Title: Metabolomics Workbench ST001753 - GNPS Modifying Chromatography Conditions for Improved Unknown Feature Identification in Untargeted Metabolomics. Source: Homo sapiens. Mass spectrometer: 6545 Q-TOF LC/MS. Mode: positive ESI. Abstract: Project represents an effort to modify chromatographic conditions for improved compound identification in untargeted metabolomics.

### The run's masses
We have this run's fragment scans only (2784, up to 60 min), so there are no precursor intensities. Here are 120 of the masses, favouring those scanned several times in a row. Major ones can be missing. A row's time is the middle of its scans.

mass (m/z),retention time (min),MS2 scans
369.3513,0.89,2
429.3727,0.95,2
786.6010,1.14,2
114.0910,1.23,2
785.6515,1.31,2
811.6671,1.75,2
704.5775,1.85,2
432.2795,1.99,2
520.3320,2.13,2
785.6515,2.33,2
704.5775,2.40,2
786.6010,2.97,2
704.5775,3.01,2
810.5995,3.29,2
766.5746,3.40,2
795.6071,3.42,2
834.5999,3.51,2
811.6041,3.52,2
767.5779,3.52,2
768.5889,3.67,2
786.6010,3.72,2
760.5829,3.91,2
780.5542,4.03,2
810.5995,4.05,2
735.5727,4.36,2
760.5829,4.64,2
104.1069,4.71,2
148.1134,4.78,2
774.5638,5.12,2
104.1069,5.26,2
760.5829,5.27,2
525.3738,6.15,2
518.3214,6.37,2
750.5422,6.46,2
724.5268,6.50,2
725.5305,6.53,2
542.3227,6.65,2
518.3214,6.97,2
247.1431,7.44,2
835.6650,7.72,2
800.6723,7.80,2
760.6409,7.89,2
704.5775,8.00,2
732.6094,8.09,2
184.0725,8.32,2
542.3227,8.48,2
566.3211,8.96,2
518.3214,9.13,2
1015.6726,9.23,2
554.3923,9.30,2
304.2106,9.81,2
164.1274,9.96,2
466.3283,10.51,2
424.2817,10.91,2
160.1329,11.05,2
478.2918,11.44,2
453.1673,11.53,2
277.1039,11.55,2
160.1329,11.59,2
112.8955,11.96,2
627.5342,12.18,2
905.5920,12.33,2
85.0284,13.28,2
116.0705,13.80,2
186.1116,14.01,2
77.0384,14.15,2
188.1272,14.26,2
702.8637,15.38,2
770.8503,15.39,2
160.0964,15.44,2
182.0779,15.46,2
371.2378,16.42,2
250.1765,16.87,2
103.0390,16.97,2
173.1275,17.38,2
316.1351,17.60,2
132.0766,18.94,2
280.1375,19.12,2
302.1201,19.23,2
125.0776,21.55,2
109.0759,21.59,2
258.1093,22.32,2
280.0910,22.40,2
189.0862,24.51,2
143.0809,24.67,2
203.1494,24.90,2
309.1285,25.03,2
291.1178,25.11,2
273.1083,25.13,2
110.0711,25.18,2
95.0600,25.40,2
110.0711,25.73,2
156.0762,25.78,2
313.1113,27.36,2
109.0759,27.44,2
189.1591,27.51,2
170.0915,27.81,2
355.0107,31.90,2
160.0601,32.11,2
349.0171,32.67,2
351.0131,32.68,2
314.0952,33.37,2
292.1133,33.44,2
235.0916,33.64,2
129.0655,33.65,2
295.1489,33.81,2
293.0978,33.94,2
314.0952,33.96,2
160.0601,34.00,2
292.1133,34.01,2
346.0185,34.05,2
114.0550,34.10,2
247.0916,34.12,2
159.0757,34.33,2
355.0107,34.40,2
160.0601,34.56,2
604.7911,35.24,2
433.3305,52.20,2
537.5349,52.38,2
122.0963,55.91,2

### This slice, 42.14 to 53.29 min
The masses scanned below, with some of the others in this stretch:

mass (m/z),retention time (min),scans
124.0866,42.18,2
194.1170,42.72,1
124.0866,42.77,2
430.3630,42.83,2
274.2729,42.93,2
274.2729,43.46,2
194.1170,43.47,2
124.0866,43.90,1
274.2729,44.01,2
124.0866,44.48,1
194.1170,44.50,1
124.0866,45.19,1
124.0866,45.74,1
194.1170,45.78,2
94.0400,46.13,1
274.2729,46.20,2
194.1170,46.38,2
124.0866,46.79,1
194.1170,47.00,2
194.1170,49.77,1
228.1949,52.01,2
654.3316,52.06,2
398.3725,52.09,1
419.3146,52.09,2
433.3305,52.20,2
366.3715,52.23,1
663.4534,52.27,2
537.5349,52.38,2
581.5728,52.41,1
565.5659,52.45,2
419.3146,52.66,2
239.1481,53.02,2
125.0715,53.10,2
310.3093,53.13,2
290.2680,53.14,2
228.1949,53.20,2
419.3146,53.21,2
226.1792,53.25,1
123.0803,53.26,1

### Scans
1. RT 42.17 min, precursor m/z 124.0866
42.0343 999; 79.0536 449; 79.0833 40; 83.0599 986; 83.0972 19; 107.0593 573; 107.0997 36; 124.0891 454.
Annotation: Ion formula C6H10N3+; adduct and structure open. Estimated probability 1.00.

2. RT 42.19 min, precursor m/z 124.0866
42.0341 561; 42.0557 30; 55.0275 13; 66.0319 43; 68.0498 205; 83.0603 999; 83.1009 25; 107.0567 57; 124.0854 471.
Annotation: Ion formula C6H10N3+; adduct and structure open. Estimated probability 1.00.

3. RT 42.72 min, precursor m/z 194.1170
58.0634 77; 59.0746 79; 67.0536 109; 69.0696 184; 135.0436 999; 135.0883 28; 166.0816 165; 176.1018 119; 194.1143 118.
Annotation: Fragments: 135.0436 C8H7O2+, 69.0696 C5H9+. Ion formula C11H16NO2+; adduct and structure open. Estimated probability 1.00.

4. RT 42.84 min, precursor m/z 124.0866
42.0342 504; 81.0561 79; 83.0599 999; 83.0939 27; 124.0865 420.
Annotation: Ion formula C6H10N3+; adduct and structure open. Estimated probability 1.00. Class: Organonitrogen compounds.

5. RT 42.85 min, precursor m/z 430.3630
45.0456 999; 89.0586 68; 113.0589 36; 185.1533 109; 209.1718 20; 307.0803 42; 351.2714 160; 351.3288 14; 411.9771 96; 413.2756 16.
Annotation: Small ions: 89.0586 C4H9O2+. Candidate ion formulas, none certain: C23H48N3O4+ 0.15. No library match.

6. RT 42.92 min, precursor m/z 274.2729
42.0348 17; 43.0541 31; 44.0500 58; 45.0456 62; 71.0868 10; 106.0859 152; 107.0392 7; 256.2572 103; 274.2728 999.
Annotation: Assigned product ions: 106.0859 C4H12NO2+, 44.0500 C2H6N+, 43.0541 C3H7+. Ion C16H36NO2+, likely [M+H]+ of C16H35NO2; structure open. Estimated probability 0.95.
Chance of each structure for C16H35NO2 [M+H]+:
  Lauryldiethanolamine, CCCCCCCCCCCCN(CCO)CCO, p=0.47
  other, p=0.53

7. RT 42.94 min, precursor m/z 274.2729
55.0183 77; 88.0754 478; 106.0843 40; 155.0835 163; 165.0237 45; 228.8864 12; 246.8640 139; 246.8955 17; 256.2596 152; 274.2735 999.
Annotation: Ion C16H36NO2+, likely [M+H]+ of C16H35NO2; structure open. Estimated probability 0.93.
Chance of each structure:
  Lauryldiethanolamine, CCCCCCCCCCCCN(CCO)CCO as [M+H]+, p=0.47
  Palmitic acid, CCCCCCCCCCCCCCCC(=O)O as [M+NH4]+, p=0.09
  other, p=0.44

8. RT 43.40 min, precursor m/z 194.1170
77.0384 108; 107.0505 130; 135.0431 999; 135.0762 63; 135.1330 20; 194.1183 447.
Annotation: Ion formula C11H16NO2+; adduct and structure open. Estimated probability 1.00.

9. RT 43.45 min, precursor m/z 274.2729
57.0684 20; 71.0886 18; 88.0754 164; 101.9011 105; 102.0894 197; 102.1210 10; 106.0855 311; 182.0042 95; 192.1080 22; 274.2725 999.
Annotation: Ion formula C16H36NO2+; adduct and structure open. Estimated probability 1.00.

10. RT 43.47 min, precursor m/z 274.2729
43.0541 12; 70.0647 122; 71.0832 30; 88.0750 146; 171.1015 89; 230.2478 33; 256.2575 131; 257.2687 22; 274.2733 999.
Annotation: Peaks explained: 230.2478 C14H32NO+, 88.0750 C4H10NO+, 70.0647 C4H8N+. Ion formula C16H36NO2+; adduct and structure open. Estimated probability 1.00.

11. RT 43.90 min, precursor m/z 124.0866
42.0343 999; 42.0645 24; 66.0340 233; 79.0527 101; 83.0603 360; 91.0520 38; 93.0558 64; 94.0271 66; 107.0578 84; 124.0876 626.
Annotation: Assigned product ions: 83.0603 C4H7N2+, 42.0343 C2H4N+. Ion formula C6H10N3+; adduct and structure open. Estimated probability 1.00.

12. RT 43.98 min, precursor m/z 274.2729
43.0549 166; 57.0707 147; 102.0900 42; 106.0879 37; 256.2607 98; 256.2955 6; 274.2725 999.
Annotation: Assigned product ions: 57.0707 C4H9+, 43.0549 C3H7+. Ion formula C16H36NO2+; adduct and structure open. Estimated probability 1.00.

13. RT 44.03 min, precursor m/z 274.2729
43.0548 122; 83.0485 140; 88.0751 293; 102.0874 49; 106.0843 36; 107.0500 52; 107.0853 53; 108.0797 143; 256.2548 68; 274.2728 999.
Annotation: Ion formula C16H36NO2+; adduct and structure open. Estimated probability 1.00. Class: Fatty Acyls.

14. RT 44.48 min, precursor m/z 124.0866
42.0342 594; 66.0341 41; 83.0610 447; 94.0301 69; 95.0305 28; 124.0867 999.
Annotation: Peaks explained: 83.0610 C4H7N2+, 42.0342 C2H4N+. Ion formula C6H10N3+; adduct and structure open. Estimated probability 1.00.

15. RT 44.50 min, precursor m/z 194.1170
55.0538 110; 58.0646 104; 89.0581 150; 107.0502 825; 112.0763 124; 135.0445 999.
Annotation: Ion formula C11H16NO2+; adduct and structure open. Estimated probability 1.00.

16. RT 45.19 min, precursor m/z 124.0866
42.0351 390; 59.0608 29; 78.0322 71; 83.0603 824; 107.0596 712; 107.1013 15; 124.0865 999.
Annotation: Ion formula C6H10N3+; adduct and structure open. Estimated probability 1.00.

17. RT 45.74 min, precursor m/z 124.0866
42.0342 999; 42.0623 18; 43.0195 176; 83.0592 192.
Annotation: Fragment formulas: 83.0592 C4H7N2+, 42.0342 C2H4N+. Ion C6H10N3+, likely [M+H]+ of C6H9N3; structure open. Estimated probability 0.97.
Chance of each structure for C6H9N3 [M+H]+:
  3,3'-Iminobispropanenitrile, N#CCCNCCC#N, p=0.32
  2,4,6-trimethyl-1,3,5-triazine, Cc1nc(C)nc(C)n1, p=0.18
  Cyanomethine, Cc1cc(N)nc(C)n1, p=0.07
  other, p=0.43

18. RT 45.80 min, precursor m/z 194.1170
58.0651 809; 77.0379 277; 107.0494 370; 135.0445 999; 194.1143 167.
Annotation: Ion C11H16NO2+, likely [M+H]+ of C11H15NO2; structure open. Estimated probability 0.98.
Chance of each structure for C11H15NO2 [M+H]+:
  Butyl 4-aminobenzoate, CCCCOC(=O)c1ccc(N)cc1, p=0.27
  other, p=0.73

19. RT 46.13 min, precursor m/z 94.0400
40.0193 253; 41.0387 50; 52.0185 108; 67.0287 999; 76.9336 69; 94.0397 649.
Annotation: Peaks explained: 67.0287 C3H3N2+, 52.0185 C3H2N+. Ion C4H4N3+, likely [M+H]+ of C4H3N3; structure open. Estimated probability 0.99.

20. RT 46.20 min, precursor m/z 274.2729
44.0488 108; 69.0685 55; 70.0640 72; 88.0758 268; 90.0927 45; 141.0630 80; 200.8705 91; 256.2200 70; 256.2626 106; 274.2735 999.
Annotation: Ion formula C16H36NO2+; adduct and structure open. Estimated probability 1.00.

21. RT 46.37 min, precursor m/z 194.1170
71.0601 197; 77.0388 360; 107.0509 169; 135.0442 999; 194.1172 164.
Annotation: Ion formula C11H16NO2+; adduct and structure open. Estimated probability 0.99.

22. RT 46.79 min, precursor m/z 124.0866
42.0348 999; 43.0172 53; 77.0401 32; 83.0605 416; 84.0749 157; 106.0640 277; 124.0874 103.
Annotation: Ion formula C6H10N3+; adduct and structure open. Estimated probability 1.00.

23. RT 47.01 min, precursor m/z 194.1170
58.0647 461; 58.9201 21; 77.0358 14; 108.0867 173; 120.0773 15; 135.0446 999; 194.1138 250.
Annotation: Assigned ions: 135.0446 C8H7O2+, 58.0647 C3H8N+. Ion C11H16NO2+, likely [M+H]+ of C11H15NO2; structure open. Estimated probability 0.96.

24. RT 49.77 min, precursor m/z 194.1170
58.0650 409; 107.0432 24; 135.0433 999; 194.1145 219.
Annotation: Fragment formulas: 135.0433 C8H7O2+, 58.0650 C3H8N+. Ion C11H16NO2+, likely [M+H]+ of C11H15NO2; structure open. Estimated probability 0.93.
Chance of each structure for C11H15NO2 [M+H]+:
  1,3-Benzodioxolylbutanamine, CCC(N)Cc1ccc2c(c1)OCO2, p=0.24
  3-[[ethyl(methyl)amino]methyl]benzoic acid, CCN(C)Cc1cccc(C(=O)O)c1, p=0.08
  CNC(C)Cc1cccc(C(=O)O)c1 (in silico), p=0.03
  other, p=0.65

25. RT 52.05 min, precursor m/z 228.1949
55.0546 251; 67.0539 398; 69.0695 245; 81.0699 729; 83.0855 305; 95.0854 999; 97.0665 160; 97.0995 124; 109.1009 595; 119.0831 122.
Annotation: Ion formula C13H26NO2+; adduct and structure open. Estimated probability 1.00.

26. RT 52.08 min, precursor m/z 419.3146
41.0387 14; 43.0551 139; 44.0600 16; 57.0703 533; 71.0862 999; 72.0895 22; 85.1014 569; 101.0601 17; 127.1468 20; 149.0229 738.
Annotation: Putatively Bis(3,5,5-trimethylhexyl) phthalate (C26H42O4, [M+H]+): CC(CCOC(=O)c1ccccc1C(=O)OCCC(C)CC(C)(C)C)CC(C)(C)C No standard was run, so an isomer is possible.

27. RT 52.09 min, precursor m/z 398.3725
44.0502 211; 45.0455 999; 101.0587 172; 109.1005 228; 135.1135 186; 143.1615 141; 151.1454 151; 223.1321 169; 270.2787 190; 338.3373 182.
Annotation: Small ions: 109.1005 C8H13+, 44.0502 C2H6N+. Candidate ion formulas, none certain: C23H48N3O2+ 0.19. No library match.

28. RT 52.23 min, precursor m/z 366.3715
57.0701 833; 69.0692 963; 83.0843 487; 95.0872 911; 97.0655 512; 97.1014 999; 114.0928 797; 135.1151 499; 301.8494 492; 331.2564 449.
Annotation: Small ions: 97.1014 C7H13+, 97.0655 C6H9O+, 83.0843 C6H11+, 69.0692 C5H9+, 57.0701 C4H9+. No confident formula. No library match.

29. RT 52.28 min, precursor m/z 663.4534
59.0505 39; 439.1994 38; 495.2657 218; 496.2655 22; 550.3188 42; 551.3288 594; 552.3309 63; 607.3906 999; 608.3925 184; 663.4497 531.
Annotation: [M+H]+ of C42H63O4P. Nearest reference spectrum Tris(2,4-di-tert-butylphenyl)phosphate, CC(C)(C)c1ccc(OP(=O)(Oc2ccc(C(C)(C)C)cc2C(C)(C)C)Oc2ccc(C(C)(C)C)cc2C(C)(C)C)c(C(C)(C)C)c1; the fit is partial, so an isomer is as likely. Belongs to Organic acids and derivatives > Organic phosphoric acids and derivatives.

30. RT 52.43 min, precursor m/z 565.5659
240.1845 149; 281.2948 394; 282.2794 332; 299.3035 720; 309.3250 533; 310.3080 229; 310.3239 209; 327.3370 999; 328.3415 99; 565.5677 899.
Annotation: Assigned ions: 327.3370 C20H43N2O+, 299.3035 C18H39N2O+. Ion C36H73N2O2+, likely [M+H]+ of C36H72N2O2; structure open. Estimated probability 0.96. Class: Fatty Acyls.
Chance of each structure for C36H72N2O2 [M+H]+:
  N-[2-(hexadecanoylamino)ethyl]octadecanamide, CCCCCCCCCCCCCCCCCC(=O)NCCNC(=O)CCCCCCCCCCCCCCC, p=0.48
  CCCCCCCCCCCCCCCCCC(=O)NC(C)NC(=O)CCCCCCCCCCCCCCC (in silico), p=0.03
  other, p=0.49

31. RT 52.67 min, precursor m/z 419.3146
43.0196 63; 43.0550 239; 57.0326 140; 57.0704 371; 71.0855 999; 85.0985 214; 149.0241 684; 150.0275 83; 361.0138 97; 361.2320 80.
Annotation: [M+H]+ of C26H42O4; a weak lead is Diisononyl phthalate, CC(C)CCCCCCOC(=O)c1ccccc1C(=O)OCCCCCCC(C)C or something close to it. Estimated probability 0.54. Class: Benzene and substituted derivatives. A better scan would help confirm this.

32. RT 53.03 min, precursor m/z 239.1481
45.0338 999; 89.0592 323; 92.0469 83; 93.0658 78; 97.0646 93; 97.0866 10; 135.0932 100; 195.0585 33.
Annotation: Assigned product ions: 89.0592 C4H9O2+, 45.0338 C2H5O+. Tentatively pentaethylene glycol, OCCOCCOCCOCCOCCO (C10H22O6, [M+H]+). Estimated probability 0.64. Class: Organooxygen compounds.
Chance of each structure for C10H22O6 [M+H]+:
  pentaethylene glycol, OCCOCCOCCOCCOCCO, p=0.64
  other, p=0.36

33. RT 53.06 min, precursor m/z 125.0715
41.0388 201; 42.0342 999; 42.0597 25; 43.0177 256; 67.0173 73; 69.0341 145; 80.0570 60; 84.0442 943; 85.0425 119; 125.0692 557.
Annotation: Tentative composition C6H9N2O+. A better scan would help confirm this. Estimated probability 0.81.

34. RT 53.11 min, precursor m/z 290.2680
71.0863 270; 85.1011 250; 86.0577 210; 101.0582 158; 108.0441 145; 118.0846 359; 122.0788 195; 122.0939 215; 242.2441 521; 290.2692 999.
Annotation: Ion C16H36NO3+, likely [M+H]+ of C16H35NO3; structure open.

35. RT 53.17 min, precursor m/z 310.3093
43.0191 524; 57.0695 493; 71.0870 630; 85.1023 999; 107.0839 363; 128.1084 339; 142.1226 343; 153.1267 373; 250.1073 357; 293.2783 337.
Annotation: Ion formula C20H40NO+; adduct and structure open. A better scan would help confirm this.

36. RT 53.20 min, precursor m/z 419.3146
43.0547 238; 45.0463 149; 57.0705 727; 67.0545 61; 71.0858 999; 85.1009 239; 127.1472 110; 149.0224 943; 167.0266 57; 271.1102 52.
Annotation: Bis(3,5,5-trimethylhexyl) phthalate, C26H42O4, [M+H]+, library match (level 2). SMILES CC(CCOC(=O)c1ccccc1C(=O)OCCC(C)CC(C)(C)C)CC(C)(C)C The isomer Diisononyl phthalate (CC(C)CCCCCCOC(=O)c1ccccc1C(=O)OCCCCCCC(C)C) fits about as well.

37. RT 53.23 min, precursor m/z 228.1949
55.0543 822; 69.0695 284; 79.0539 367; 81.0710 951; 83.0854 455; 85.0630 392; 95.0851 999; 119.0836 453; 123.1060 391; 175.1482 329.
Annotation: Ion C13H26NO2+, likely [M+H]+ of C13H25NO2; structure open. A better scan would help confirm this. Estimated probability 0.80.

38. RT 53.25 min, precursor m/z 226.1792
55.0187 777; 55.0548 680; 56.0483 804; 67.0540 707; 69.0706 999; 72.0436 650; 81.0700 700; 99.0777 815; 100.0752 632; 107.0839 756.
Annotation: Ion C13H24NO2+, likely [M+H]+ of C13H23NO2; structure open. Estimated probability 0.82.

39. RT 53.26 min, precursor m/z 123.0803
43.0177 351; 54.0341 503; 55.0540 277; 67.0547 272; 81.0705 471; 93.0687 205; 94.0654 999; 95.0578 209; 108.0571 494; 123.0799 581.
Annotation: Precursor loses CH2O to 93.0687, C2H2O to 81.0705. Ion C8H11O+, likely [M+H]+ of C8H10O; structure open. Estimated probability 0.80.

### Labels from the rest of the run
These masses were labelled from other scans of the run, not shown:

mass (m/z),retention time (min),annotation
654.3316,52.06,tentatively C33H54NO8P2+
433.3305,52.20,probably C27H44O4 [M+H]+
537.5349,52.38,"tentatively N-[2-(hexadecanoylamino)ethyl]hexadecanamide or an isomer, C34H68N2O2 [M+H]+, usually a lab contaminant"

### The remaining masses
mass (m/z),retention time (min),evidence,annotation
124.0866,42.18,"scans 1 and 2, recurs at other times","C6H10N3+ (perhaps background, or a peak's tail)"
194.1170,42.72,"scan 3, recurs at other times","C11H16NO2+ (perhaps background, or a peak's tail)"
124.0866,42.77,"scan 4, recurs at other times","C6H10N3+ (perhaps background, or a peak's tail)"
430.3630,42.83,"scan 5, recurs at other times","unlabelled (perhaps background, or a peak's tail)"
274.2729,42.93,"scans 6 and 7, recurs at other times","probably C16H35NO2 [M+H]+ (perhaps background, or a peak's tail)"
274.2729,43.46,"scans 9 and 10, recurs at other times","C16H36NO2+ (perhaps background, or a peak's tail)"
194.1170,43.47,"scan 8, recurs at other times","C11H16NO2+ (perhaps background, or a peak's tail)"
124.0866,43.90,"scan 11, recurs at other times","C6H10N3+ (perhaps background, or a peak's tail)"
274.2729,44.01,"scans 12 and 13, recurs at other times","C16H36NO2+ (perhaps background, or a peak's tail)"
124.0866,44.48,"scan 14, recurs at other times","C6H10N3+ (perhaps background, or a peak's tail)"
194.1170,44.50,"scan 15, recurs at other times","C11H16NO2+ (perhaps background, or a peak's tail)"
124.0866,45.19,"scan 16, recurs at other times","C6H10N3+ (perhaps background, or a peak's tail)"
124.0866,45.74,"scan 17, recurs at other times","probably C6H9N3 [M+H]+ (perhaps background, or a peak's tail)"
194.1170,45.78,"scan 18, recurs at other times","probably C11H15NO2 [M+H]+ (perhaps background, or a peak's tail)"
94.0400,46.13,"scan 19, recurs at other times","probably C4H3N3 [M+H]+ (perhaps background, or a peak's tail)"
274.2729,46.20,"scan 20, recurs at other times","C16H36NO2+ (perhaps background, or a peak's tail)"
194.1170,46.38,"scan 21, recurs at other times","C11H16NO2+ (perhaps background, or a peak's tail)"
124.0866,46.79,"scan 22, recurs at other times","C6H10N3+ (perhaps background, or a peak's tail)"
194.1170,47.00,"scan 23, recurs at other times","probably C11H15NO2 [M+H]+ (perhaps background, or a peak's tail)"
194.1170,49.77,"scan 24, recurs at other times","probably C11H15NO2 [M+H]+ (perhaps background, or a peak's tail)"
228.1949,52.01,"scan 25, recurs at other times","C13H26NO2+ (perhaps background, or a peak's tail)"
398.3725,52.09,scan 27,unlabelled
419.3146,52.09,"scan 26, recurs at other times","putatively Bis(3,5,5-trimethylhexyl) phthalate or an isomer, C26H42O4 [M+H]+, usually a lab contaminant (perhaps background, or a peak's tail)"
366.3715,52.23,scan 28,unlabelled
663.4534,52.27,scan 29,"tentatively Tris(2,4-di-tert-butylphenyl)phosphate or an isomer, C42H63O4P [M+H]+, usually a lab contaminant"
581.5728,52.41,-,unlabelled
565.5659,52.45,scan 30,probably C36H72N2O2 [M+H]+
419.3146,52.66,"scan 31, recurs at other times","tentatively Diisononyl phthalate or an isomer, C26H42O4 [M+H]+, usually a lab contaminant (perhaps background, or a peak's tail)"
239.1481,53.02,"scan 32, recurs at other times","tentatively pentaethylene glycol, C10H22O6 [M+H]+, usually a lab contaminant (perhaps background, or a peak's tail)"
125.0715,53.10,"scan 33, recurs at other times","tentatively C6H9N2O+ (perhaps background, or a peak's tail)"
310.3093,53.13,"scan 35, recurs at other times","probably C20H40NO+ (perhaps background, or a peak's tail)"
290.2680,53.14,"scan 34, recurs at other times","probably C16H35NO3 [M+H]+ (perhaps background, or a peak's tail)"
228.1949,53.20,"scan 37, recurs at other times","probably C13H25NO2 [M+H]+ (perhaps background, or a peak's tail)"
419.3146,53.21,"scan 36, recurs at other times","putatively Bis(3,5,5-trimethylhexyl) phthalate or an isomer, C26H42O4 [M+H]+, usually a lab contaminant (perhaps background, or a peak's tail)"
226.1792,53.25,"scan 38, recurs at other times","probably C13H23NO2 [M+H]+ (perhaps background, or a peak's tail)"
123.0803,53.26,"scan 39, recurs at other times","probably C8H10O [M+H]+ (perhaps background, or a peak's tail)"